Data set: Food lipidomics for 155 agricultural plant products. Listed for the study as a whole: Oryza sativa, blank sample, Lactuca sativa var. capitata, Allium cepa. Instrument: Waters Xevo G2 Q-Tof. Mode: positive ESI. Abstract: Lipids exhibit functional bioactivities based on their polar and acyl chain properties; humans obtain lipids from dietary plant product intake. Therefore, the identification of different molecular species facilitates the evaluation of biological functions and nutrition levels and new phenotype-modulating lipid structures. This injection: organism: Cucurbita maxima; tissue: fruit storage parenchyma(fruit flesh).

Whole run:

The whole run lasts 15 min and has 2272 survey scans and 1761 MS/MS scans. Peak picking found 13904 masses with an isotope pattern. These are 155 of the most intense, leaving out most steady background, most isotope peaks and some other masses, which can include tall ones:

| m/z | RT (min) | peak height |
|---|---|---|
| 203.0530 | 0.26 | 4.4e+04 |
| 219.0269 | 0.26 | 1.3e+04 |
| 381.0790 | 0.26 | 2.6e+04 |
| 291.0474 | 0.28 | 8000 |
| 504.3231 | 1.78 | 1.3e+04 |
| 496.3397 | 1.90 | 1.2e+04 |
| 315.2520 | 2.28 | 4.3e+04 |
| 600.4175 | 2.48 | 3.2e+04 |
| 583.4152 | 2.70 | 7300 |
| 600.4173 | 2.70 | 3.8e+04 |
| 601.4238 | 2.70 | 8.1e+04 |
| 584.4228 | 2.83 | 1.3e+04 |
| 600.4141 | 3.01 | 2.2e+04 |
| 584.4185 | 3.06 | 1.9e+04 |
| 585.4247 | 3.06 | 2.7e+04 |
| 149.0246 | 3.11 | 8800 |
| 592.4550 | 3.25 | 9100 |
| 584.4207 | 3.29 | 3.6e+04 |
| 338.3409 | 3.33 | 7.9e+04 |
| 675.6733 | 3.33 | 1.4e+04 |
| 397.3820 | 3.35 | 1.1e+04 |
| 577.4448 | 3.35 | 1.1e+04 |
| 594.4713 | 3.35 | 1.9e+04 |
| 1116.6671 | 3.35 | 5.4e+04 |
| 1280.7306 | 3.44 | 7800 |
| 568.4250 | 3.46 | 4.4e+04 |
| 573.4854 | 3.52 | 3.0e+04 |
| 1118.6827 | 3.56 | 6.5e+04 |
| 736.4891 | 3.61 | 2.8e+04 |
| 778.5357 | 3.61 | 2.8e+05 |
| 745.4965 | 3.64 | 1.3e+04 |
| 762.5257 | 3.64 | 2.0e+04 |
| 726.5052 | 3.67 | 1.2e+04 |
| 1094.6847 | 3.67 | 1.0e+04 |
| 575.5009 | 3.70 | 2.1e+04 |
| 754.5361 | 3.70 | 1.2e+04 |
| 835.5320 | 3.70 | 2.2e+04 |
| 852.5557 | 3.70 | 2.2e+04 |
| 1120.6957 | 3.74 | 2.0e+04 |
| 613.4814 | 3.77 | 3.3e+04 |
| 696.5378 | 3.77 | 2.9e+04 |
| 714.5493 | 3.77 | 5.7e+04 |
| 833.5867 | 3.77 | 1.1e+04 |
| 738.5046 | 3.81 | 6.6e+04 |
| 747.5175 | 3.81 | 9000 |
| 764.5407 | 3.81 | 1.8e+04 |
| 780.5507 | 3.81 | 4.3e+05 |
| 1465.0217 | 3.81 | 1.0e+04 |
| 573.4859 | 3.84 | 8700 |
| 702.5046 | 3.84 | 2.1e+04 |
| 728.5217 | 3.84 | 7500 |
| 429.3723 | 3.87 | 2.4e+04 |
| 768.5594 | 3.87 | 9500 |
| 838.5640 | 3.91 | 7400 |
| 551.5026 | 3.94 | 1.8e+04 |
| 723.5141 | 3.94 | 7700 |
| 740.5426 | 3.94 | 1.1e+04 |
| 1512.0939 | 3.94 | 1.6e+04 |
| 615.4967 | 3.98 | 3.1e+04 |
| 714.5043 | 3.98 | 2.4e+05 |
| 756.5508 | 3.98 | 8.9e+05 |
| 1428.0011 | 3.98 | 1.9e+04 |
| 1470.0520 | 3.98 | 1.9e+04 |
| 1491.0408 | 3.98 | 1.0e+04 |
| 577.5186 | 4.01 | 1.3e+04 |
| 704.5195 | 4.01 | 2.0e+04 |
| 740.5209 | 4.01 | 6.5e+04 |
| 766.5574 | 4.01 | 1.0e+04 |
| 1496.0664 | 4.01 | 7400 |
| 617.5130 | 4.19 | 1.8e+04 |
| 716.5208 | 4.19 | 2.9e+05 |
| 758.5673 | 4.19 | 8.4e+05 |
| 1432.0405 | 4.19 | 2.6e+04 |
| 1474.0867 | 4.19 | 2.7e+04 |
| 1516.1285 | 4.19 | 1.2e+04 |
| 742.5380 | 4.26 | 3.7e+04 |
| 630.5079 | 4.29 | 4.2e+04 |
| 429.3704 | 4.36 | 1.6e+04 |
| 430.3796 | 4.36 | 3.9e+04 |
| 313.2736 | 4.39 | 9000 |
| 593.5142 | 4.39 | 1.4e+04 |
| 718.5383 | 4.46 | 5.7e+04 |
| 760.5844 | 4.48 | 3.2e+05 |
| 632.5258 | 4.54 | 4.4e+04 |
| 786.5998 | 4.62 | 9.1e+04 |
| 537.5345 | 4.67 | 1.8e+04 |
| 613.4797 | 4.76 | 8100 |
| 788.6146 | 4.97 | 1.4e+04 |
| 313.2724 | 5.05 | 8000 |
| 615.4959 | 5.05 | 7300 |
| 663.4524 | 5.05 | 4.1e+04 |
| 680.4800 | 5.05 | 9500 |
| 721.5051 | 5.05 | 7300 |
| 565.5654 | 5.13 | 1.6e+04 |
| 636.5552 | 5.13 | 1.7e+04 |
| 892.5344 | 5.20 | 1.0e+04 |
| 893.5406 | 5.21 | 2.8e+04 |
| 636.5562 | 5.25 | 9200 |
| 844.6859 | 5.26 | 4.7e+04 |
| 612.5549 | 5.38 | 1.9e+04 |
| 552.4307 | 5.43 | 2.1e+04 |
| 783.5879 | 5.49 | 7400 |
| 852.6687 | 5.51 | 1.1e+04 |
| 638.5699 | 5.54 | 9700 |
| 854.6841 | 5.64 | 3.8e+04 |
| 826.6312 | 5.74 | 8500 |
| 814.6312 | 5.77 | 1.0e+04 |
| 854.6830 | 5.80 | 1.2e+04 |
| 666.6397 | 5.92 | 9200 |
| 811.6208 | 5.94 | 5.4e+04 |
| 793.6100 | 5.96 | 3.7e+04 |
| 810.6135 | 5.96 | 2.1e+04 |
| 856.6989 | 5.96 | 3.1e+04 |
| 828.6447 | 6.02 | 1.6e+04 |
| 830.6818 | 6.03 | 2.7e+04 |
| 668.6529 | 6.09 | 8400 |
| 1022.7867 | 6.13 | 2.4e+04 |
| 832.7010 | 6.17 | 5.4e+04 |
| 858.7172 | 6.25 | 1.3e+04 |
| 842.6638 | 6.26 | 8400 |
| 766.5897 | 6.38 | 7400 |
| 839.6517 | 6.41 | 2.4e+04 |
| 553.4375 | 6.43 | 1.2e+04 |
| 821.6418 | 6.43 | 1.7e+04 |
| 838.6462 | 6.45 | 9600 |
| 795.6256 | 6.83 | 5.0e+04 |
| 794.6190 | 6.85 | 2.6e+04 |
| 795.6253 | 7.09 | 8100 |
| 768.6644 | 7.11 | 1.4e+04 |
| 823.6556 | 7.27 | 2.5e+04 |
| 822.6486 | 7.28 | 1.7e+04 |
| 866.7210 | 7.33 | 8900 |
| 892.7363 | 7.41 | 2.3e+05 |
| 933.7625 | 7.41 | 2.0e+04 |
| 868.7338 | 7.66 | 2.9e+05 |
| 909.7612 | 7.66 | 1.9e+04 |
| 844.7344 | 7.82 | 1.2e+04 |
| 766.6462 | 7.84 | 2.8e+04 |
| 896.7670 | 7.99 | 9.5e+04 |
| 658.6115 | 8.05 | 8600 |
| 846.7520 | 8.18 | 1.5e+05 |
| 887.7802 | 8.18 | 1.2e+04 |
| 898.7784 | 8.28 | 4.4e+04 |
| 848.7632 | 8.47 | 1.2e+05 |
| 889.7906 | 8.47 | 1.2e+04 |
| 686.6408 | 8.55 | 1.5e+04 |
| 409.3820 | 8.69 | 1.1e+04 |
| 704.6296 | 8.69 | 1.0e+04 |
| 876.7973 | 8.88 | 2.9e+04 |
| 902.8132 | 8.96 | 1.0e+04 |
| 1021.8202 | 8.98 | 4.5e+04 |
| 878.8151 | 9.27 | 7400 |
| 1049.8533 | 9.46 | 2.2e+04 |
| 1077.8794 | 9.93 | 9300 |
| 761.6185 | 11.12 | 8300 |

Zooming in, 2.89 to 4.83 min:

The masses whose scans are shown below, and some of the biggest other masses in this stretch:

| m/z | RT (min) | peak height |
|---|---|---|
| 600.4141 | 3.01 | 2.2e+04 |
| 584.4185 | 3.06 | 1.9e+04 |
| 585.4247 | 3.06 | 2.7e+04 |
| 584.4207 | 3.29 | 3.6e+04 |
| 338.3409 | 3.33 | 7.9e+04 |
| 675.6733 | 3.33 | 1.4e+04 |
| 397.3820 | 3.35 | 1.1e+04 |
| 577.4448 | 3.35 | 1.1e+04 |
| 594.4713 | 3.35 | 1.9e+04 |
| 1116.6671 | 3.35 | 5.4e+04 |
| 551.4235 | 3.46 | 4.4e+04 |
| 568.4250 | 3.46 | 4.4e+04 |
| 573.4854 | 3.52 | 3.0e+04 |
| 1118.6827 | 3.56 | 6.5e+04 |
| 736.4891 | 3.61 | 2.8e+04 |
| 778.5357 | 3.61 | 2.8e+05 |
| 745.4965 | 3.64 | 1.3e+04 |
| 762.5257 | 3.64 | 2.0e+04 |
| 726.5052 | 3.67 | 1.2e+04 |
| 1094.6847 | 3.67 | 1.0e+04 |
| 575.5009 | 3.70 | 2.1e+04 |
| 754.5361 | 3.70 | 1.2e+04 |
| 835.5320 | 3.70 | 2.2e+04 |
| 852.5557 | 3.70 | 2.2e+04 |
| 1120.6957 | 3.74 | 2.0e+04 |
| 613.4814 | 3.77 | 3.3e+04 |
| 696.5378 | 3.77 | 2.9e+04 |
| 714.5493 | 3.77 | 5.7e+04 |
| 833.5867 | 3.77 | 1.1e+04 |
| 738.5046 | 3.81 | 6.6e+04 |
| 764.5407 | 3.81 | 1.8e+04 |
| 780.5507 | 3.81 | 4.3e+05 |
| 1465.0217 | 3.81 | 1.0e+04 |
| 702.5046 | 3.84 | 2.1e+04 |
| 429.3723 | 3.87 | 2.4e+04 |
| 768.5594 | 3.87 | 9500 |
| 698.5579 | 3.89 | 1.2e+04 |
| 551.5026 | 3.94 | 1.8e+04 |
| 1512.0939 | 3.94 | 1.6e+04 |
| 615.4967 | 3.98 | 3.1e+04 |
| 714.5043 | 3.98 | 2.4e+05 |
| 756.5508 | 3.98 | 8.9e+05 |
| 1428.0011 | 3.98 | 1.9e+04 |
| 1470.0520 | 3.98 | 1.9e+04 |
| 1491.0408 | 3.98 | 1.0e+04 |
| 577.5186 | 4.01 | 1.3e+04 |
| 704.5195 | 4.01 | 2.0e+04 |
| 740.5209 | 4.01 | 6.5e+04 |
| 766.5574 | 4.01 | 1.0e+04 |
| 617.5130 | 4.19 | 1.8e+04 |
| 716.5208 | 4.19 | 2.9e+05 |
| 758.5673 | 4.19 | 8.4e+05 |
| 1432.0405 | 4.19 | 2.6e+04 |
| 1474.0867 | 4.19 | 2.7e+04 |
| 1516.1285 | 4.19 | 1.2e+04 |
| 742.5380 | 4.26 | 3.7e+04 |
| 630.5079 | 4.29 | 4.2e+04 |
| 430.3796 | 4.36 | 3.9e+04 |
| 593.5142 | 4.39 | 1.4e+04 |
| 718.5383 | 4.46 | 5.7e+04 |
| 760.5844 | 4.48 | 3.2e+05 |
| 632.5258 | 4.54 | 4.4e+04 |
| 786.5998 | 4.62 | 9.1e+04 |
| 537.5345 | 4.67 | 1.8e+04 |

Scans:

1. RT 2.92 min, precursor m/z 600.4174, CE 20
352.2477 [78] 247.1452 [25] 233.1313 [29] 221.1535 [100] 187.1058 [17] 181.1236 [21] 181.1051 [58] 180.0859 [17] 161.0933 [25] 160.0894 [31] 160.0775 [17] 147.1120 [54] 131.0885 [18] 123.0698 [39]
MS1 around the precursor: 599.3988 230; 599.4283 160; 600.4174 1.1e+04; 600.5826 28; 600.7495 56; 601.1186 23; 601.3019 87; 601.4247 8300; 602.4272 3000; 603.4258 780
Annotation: Low-mass fragments fit 147.1120 C6H15N2O2+. No formula scored well. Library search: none.

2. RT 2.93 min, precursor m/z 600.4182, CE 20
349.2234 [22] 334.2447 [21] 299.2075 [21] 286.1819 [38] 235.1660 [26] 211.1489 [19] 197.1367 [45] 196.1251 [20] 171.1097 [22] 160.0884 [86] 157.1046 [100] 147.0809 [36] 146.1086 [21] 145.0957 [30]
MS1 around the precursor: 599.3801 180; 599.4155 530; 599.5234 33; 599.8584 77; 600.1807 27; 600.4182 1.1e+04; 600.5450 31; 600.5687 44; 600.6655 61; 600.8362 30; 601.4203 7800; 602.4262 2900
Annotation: No formula scored well. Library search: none.

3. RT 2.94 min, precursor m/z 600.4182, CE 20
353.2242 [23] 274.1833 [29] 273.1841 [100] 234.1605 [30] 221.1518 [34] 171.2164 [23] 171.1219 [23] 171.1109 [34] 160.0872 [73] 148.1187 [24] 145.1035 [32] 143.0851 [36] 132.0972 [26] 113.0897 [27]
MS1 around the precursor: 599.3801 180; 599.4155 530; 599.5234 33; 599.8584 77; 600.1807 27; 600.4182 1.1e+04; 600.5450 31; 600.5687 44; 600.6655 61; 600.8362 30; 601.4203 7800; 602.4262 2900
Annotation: No formula scored well. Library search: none.

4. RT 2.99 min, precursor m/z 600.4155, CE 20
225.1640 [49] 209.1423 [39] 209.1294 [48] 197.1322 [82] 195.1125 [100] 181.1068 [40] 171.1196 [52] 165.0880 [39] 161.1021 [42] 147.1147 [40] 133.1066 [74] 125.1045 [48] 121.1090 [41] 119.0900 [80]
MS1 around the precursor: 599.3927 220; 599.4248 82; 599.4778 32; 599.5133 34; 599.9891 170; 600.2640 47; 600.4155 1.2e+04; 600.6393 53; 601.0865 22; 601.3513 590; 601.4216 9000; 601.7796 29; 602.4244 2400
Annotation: No formula scored well. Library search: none.

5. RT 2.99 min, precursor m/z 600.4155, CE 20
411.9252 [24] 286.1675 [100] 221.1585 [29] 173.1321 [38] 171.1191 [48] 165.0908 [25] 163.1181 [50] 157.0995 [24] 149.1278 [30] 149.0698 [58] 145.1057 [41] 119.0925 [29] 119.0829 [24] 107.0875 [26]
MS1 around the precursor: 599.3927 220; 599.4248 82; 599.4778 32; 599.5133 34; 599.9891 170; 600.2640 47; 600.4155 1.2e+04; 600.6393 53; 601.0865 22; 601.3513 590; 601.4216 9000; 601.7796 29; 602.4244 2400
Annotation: Low-mass fragments fit 149.1278 C6H17N2O2+. No formula scored well. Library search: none.

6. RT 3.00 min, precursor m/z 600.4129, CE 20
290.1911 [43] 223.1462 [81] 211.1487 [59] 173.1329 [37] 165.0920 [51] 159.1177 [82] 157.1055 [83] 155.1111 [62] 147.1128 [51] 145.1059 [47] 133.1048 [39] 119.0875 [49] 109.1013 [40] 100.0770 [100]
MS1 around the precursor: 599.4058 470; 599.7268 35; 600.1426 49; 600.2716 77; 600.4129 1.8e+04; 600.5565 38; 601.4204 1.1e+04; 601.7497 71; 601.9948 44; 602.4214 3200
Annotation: Low-mass fragments fit 173.1329 C13H17+, 159.1177 C12H15+, 109.1013 C8H13+, 100.0770 C5H10NO+. No formula scored well. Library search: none.

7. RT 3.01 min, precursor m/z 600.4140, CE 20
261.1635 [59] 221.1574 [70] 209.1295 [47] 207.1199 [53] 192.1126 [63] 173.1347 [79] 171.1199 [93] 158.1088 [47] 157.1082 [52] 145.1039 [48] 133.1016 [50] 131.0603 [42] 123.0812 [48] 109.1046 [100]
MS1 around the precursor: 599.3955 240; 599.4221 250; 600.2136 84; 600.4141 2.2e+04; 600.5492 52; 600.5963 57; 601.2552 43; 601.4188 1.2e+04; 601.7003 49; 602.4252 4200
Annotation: Low-mass fragments fit 133.1016 C10H13+, 123.0812 C8H11O+. No formula scored well. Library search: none.

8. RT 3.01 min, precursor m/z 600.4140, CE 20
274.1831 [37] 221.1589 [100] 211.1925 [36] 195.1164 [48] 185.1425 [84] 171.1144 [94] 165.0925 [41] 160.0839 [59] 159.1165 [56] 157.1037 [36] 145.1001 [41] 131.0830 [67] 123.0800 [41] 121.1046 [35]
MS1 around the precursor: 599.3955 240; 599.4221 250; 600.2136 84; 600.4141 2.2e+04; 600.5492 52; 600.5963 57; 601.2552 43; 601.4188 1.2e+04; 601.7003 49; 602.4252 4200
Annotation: Low-mass fragments fit 159.1165 C12H15+. No formula scored well. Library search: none.

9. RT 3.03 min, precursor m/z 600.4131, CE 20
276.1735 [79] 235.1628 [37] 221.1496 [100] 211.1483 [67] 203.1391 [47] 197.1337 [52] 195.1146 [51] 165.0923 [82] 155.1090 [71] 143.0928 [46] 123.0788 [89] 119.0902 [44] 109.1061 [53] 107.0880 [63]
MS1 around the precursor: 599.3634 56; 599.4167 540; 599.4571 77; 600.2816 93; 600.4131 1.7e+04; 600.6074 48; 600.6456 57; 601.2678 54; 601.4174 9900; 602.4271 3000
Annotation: Low-mass fragments fit 165.0923 C10H13O2+. No formula scored well. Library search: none.

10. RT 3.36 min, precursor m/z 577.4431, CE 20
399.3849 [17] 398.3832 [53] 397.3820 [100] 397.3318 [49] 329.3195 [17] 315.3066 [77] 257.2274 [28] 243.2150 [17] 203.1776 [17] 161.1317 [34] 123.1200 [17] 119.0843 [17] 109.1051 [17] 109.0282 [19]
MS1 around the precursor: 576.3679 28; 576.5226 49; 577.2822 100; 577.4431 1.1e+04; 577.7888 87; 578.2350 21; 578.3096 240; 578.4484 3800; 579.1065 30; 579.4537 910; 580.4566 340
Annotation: Composition C35H61O6+; not identified further. (p = 0.96).
Chance of each structure for C35H60O6 [M+H]+:
- Daucosterol, CCC(CCC(C)C1CCC2C3CC=C4CC(OC5OC(CO)C(O)C(O)C5O)CCC4(C)C3CCC12C)C(C)C 0.09
- CC(C)C(C)CCC(C)C1CCC2C3=CCC4C(C)C(OC5OC(CO)C(O)C(O)C5O)CCC4(C)C3CCC21C 0.08
- CCC(CCC(C)C1CCC2C3CC=C4C(OC5OC(CO)C(O)C(O)C5O)CCCC4(C)C3CCC12C)C(C)C 0.05
- not listed 0.78
Annotated peaks:
- 397.3820 C29H49+
- 397.3318 C24H45O4+
- 329.3195 C24H41+
- 315.3066 C23H39+
- 257.2274 C19H29+
- 161.1317 C12H17+
- 119.0843 C9H11+
- 109.0282 C6H5O2+

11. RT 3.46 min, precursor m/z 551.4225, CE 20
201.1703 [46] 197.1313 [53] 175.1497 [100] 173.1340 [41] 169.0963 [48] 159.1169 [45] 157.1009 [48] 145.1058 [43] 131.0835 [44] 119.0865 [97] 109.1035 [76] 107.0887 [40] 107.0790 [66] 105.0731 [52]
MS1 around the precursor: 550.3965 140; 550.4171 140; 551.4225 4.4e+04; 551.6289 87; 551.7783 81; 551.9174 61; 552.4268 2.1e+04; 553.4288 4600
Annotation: Best ion formula, uncertain: C40H55O+. Much of the strong signal is not assigned to this ion.

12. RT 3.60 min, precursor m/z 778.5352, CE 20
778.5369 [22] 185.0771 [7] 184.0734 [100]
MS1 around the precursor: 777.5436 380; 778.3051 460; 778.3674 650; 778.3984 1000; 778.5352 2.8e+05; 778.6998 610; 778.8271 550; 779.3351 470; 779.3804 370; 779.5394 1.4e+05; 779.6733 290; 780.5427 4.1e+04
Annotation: Likely formula C44H76NO8P ([M+H]+, ion C44H77NO8P+). (p = 0.96).
Annotated peaks:
- 778.5369 precursor
- 184.0734 C5H15NO4P+

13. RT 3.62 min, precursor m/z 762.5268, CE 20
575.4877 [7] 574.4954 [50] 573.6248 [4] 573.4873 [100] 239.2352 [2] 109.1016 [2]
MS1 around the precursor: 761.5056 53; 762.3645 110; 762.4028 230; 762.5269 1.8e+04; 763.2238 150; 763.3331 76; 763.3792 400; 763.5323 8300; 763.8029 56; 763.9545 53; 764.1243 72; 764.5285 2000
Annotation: Composition C40H77NO10P+; not identified further. (p = 0.98).
Annotated peaks:
- 575.4877 C33H67O7+
- 574.4954 C33H69NO4P+
- 573.4873 C37H65O4+

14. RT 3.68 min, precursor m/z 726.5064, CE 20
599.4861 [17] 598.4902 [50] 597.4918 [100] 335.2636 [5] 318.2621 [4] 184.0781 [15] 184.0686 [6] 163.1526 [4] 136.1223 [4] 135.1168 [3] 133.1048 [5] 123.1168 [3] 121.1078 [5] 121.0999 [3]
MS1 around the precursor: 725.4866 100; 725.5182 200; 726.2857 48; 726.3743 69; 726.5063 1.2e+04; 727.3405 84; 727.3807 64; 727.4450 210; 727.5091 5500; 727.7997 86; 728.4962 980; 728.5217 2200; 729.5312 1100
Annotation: [M+NH4]+ of C40H69O8P; a weak lead is CCC=CCC=CCC=CCCCCCCCC(=O)OC(COC(=O)CCCCCCCC=CCC=CCCCCC)COP(=O)(O)OC or something close to it. (p = 0.63).
Annotated peaks:
- 597.4918 C39H65O4+

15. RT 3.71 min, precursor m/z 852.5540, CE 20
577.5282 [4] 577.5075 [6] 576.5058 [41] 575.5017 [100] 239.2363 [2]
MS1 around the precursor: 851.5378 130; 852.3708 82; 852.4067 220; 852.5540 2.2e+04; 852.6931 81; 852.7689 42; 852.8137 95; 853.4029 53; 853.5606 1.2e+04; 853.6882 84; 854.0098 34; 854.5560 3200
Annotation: Lipid: PI 34:2 (C43H79O13P, [M+NH4]+). Only the total of carbons and double bonds is known.
Annotated peaks:
- 577.5282 C34H74O4P+
- 575.5017 C37H67O4+

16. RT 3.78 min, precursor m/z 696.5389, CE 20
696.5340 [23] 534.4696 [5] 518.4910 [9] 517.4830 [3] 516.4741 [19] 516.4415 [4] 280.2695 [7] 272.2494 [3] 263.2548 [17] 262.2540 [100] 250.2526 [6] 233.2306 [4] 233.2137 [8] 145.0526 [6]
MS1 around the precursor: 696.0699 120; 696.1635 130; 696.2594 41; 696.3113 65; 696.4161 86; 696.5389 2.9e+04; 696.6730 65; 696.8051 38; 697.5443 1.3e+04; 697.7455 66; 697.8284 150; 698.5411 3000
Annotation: Composition C40H74NO8+; not identified further. (p = 1.00).
Annotated peaks:
- 696.5340 precursor
- 518.4910 C34H64NO2+
- 262.2540 C18H32N+
- 250.2526 C17H32N+

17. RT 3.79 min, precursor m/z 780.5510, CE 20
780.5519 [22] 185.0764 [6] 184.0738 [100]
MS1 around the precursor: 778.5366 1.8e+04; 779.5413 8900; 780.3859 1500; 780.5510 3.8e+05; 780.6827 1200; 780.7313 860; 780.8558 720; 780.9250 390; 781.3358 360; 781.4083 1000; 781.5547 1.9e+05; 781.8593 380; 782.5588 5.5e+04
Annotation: Likely formula C44H78NO8P ([M+H]+, ion C44H79NO8P+). (p = 0.99). Likely class: Glycerophospholipids.
Annotated peaks:
- 780.5519 precursor
- 184.0738 C5H15NO4P+

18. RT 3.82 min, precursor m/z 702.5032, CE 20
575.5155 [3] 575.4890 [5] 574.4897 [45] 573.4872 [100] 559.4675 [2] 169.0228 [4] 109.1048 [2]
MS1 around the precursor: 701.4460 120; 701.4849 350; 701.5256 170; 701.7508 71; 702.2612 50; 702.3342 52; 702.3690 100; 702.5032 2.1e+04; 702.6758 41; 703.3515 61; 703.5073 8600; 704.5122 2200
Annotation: Likely CCC=CCC=CCC=CCCCCCCCC(=O)OC(COC(=O)CCCCCCCCCCCCCCC)COP(=O)(O)OC or a close isomer (C38H69O8P, [M+NH4]+). (p = 0.78).
Annotated peaks:
- 573.4872 C37H65O4+

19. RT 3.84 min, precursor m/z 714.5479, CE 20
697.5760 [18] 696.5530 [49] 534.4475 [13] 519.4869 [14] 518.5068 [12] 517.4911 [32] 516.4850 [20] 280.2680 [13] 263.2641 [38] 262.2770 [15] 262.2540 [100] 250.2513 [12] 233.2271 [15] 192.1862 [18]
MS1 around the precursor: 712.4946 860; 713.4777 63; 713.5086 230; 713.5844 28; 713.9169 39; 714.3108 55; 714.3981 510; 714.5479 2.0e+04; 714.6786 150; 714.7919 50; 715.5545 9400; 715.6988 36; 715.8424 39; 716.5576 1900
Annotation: A weak lead: HexCer 34:2;O3, C40H75NO9, [M+H]+.

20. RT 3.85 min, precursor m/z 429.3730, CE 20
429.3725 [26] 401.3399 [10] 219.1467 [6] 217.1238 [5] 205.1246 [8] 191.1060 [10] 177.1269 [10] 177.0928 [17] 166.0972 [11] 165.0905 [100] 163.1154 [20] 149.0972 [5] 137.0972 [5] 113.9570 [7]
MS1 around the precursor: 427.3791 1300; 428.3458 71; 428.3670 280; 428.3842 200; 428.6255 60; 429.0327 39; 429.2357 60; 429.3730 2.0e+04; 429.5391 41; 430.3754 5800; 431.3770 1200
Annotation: Best ion formula, uncertain: C29H49O2+. (p = 0.53).
Annotated peaks:
- 429.3725 precursor
- 401.3399 C27H45O2+ (C2H4 lost)
- 217.1238 C14H17O2+
- 191.1060 C12H15O2+
- 177.1269 C12H17O+
- 165.0905 C10H13O2+
- 149.0972 C10H13O+
- 137.0972 C9H13O+

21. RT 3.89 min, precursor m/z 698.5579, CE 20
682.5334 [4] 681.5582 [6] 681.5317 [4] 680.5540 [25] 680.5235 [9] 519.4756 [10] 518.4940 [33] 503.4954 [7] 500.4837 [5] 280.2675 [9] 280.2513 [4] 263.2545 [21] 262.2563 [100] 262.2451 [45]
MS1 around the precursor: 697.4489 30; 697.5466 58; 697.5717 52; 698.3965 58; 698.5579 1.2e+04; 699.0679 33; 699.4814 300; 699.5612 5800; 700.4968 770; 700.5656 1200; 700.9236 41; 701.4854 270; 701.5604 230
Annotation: Best ion formula, uncertain: C40H76NO8+. This scan alone may not settle the call. Much of the strong signal is not assigned to this ion.

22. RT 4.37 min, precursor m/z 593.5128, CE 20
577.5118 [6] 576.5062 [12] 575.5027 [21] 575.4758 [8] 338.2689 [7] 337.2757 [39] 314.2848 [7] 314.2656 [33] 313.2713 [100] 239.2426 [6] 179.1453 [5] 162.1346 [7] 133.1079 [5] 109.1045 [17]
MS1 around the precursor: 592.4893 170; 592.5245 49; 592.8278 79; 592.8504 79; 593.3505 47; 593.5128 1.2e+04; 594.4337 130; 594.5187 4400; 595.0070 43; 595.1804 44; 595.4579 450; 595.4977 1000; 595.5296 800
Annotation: Best ion formula, uncertain: C37H69O5+.
Annotated peaks:
- 575.5027 C37H67O4+ (H2O lost)
- 337.2757 C21H37O3+
- 313.2713 C19H37O3+

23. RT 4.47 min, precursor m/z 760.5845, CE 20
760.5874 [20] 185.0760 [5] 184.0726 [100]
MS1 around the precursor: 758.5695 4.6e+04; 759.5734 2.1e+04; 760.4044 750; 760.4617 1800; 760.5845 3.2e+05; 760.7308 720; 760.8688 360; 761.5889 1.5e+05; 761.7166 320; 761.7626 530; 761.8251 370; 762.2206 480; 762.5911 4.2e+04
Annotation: Likely formula C42H82NO8P ([M+H]+, ion C42H83NO8P+). (p = 0.96).
Annotated peaks:
- 760.5874 precursor
- 184.0726 C5H15NO4P+

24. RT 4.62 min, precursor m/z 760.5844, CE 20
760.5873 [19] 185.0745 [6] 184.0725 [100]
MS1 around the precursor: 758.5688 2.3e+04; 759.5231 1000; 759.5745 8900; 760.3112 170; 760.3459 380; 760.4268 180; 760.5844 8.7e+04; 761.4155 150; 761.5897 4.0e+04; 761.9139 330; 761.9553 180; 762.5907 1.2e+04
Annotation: Likely the lipid PC 34:1 (C42H82NO8P, [M+H]+). (p = 0.88).
Annotated peaks:
- 760.5873 precursor
- 184.0725 C5H15NO4P+

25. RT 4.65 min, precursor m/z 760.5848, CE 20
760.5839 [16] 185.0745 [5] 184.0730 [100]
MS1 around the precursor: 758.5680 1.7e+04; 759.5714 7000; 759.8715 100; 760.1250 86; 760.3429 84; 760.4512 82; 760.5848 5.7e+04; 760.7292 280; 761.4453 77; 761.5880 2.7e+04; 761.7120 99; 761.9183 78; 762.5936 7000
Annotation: Likely the lipid PC 34:1 (C42H82NO8P, [M+H]+). This scan alone may not settle the call. (p = 0.82).
Annotated peaks:
- 760.5839 precursor
- 184.0730 C5H15NO4P+

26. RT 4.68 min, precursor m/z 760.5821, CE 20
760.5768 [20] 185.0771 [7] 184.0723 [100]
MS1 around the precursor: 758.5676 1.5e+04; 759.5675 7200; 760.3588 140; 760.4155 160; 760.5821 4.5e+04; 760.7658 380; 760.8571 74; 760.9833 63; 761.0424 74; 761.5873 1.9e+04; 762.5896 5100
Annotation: Likely formula C42H82NO8P ([M+H]+, ion C42H83NO8P+). (p = 0.88). Likely class: Glycerophospholipids.
Annotated peaks:
- 760.5768 precursor
- 184.0723 C5H15NO4P+

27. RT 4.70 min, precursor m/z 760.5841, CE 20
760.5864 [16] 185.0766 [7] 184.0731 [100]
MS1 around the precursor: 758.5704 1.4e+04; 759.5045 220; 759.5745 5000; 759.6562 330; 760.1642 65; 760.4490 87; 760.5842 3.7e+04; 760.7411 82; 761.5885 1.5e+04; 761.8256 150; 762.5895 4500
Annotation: Likely the lipid PC 34:1 (C42H82NO8P, [M+H]+). (p = 0.80).
Annotated peaks:
- 760.5864 precursor
- 184.0731 C5H15NO4P+

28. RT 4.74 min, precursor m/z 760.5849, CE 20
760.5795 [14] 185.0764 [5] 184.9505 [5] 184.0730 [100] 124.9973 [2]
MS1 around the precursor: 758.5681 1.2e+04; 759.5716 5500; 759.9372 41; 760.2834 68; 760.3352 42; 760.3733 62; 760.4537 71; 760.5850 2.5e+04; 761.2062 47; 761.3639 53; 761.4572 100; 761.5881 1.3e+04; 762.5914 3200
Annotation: Likely formula C42H82NO8P ([M+H]+, ion C42H83NO8P+). This scan alone may not settle the call. (p = 0.81).
Annotated peaks:
- 760.5795 precursor
- 184.0730 C5H15NO4P+

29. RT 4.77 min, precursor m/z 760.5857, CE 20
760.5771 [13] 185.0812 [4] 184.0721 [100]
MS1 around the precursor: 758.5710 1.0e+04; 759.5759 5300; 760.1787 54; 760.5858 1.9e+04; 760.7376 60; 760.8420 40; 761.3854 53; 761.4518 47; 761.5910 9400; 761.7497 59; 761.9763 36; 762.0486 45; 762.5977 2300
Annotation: Likely formula C42H82NO8P ([M+H]+, ion C42H83NO8P+). (p = 0.93).
Annotated peaks:
- 760.5771 precursor
- 185.0812 C9H13O4+
- 184.0721 C5H15NO4P+

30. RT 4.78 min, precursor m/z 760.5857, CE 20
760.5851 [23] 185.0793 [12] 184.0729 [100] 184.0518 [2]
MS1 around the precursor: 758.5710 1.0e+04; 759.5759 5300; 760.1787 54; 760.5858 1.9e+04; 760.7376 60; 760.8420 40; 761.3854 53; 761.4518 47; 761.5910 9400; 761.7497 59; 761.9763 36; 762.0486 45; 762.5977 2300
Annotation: Likely the lipid PC 34:1 (C42H82NO8P, [M+H]+). (p = 0.88).
Annotated peaks:
- 760.5851 precursor
- 184.0729 C5H15NO4P+

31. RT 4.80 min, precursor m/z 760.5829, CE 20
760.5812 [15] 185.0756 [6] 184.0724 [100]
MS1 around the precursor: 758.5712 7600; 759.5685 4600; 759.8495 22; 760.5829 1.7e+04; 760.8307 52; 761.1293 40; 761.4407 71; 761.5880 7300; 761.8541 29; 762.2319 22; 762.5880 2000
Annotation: Likely formula C42H82NO8P ([M+H]+, ion C42H83NO8P+). (p = 0.93).
Annotated peaks:
- 760.5812 precursor
- 184.0724 C5H15NO4P+

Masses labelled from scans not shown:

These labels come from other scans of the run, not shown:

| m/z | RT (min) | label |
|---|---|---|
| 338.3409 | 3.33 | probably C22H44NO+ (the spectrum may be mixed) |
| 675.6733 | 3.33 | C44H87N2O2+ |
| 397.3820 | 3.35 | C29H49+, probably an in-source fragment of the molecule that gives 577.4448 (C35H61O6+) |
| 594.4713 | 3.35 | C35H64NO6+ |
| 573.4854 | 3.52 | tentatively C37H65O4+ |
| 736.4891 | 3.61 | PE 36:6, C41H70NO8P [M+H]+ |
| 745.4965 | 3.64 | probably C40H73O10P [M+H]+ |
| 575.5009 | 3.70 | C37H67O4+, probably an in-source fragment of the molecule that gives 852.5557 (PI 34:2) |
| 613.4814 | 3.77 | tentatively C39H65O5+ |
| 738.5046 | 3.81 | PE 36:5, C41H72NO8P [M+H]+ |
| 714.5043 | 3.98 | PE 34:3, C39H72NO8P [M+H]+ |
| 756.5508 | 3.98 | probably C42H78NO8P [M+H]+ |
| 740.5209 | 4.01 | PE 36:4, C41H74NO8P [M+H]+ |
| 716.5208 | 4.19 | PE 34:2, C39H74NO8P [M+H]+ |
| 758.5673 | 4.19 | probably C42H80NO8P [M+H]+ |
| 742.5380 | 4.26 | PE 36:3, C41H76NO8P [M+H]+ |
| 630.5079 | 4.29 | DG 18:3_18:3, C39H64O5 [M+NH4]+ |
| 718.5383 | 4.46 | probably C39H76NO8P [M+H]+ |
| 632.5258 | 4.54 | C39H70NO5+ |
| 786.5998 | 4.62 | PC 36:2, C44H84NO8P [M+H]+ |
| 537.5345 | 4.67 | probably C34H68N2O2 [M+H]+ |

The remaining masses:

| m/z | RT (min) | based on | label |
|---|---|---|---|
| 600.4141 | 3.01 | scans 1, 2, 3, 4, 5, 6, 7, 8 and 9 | unknown |
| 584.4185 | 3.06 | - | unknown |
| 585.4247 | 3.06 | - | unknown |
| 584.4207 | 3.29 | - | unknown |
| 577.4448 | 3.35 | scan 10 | C35H61O6+ |
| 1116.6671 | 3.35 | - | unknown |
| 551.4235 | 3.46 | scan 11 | tentatively C40H55O+ (the spectrum may be mixed) |
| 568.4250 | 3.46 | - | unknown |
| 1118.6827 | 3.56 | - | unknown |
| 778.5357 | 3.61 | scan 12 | probably C44H76NO8P [M+H]+ |
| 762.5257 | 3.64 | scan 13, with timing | probably [M+NH4]+ of the molecule that gives 745.4965 (C40H73O10P) |
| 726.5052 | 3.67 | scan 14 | tentatively CCC=CCC=CCC=CCCCCCCCC(=O)OC(COC(=O)CCCCCCCC=CCC=CCCCCC)COP(=O)(O)OC or an isomer, C40H69O8P [M+NH4]+ |
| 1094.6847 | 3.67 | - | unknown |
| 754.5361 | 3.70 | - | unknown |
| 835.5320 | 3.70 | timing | probably [M+H]+ of the molecule that gives 852.5557 (PI 34:2) |
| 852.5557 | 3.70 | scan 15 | PI 34:2, C43H79O13P [M+NH4]+ |
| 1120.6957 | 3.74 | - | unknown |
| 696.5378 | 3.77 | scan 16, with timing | probably [M+H-H2O]+ of the molecule that gives 714.5493 (tentatively HexCer 34:2;O3) |
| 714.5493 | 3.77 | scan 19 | tentatively HexCer 34:2;O3, C40H75NO9 [M+H]+ |
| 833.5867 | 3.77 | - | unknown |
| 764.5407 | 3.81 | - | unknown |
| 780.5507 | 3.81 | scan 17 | probably C44H78NO8P [M+H]+ |
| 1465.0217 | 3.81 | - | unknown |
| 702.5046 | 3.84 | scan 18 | likely CCC=CCC=CCC=CCCCCCCCC(=O)OC(COC(=O)CCCCCCCCCCCCCCC)COP(=O)(O)OC or an isomer, C38H69O8P [M+NH4]+ |
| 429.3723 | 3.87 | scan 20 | tentatively C29H49O2+ |
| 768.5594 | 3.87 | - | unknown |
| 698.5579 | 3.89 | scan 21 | tentatively C40H76NO8+ (the spectrum may be mixed) |
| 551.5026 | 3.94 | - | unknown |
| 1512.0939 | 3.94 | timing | probably [2M+H]+ of the molecule that gives 756.5508 (C42H78NO8P) |
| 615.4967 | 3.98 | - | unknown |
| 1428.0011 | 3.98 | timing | probably [2M+H]+ of the molecule that gives 714.5043 (PE 34:3) |
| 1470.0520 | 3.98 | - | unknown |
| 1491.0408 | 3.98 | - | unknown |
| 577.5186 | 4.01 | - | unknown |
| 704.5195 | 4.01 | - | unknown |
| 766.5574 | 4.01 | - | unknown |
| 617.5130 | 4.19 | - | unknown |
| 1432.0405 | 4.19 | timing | probably [2M+H]+ of the molecule that gives 716.5208 (PE 34:2) |
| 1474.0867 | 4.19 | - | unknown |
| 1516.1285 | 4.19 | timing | probably [2M+H]+ of the molecule that gives 758.5673 (C42H80NO8P) |
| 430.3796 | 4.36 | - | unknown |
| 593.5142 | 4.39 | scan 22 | tentatively C37H69O5+ |
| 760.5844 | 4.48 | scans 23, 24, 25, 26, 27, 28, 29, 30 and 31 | likely PC 34:1, C42H82NO8P [M+H]+ |

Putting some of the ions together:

- At 3.64 min, 2 masses probably come from one molecule, C40H73O10P: 745.4965 [M+H]+ and 762.5257 [M+NH4]+.
- At 3.70 min, 3 masses probably come from one molecule, PI 34:2 (C43H79O13P): 852.5557 [M+NH4]+, 835.5320 [M+H]+ and 575.5009 fragment.
- At 3.77 min, 2 masses probably come from one molecule, tentatively HexCer 34:2;O3 (C40H75NO9): 714.5493 [M+H]+ and 696.5378 [M+H-H2O]+.
- At 3.98 min, 2 masses probably come from one molecule, PE 34:3 (C39H72NO8P): 714.5043 [M+H]+ and 1428.0011 [2M+H]+.
- At 3.98 min, 2 masses probably come from one molecule, C42H78NO8P: 756.5508 [M+H]+ and 1512.0939 [2M+H]+.
- At 4.19 min, 2 masses probably come from one molecule, PE 34:2 (C39H74NO8P): 716.5208 [M+H]+ and 1432.0405 [2M+H]+.
- At 4.19 min, 2 masses probably come from one molecule, C42H80NO8P: 758.5673 [M+H]+ and 1516.1285 [2M+H]+.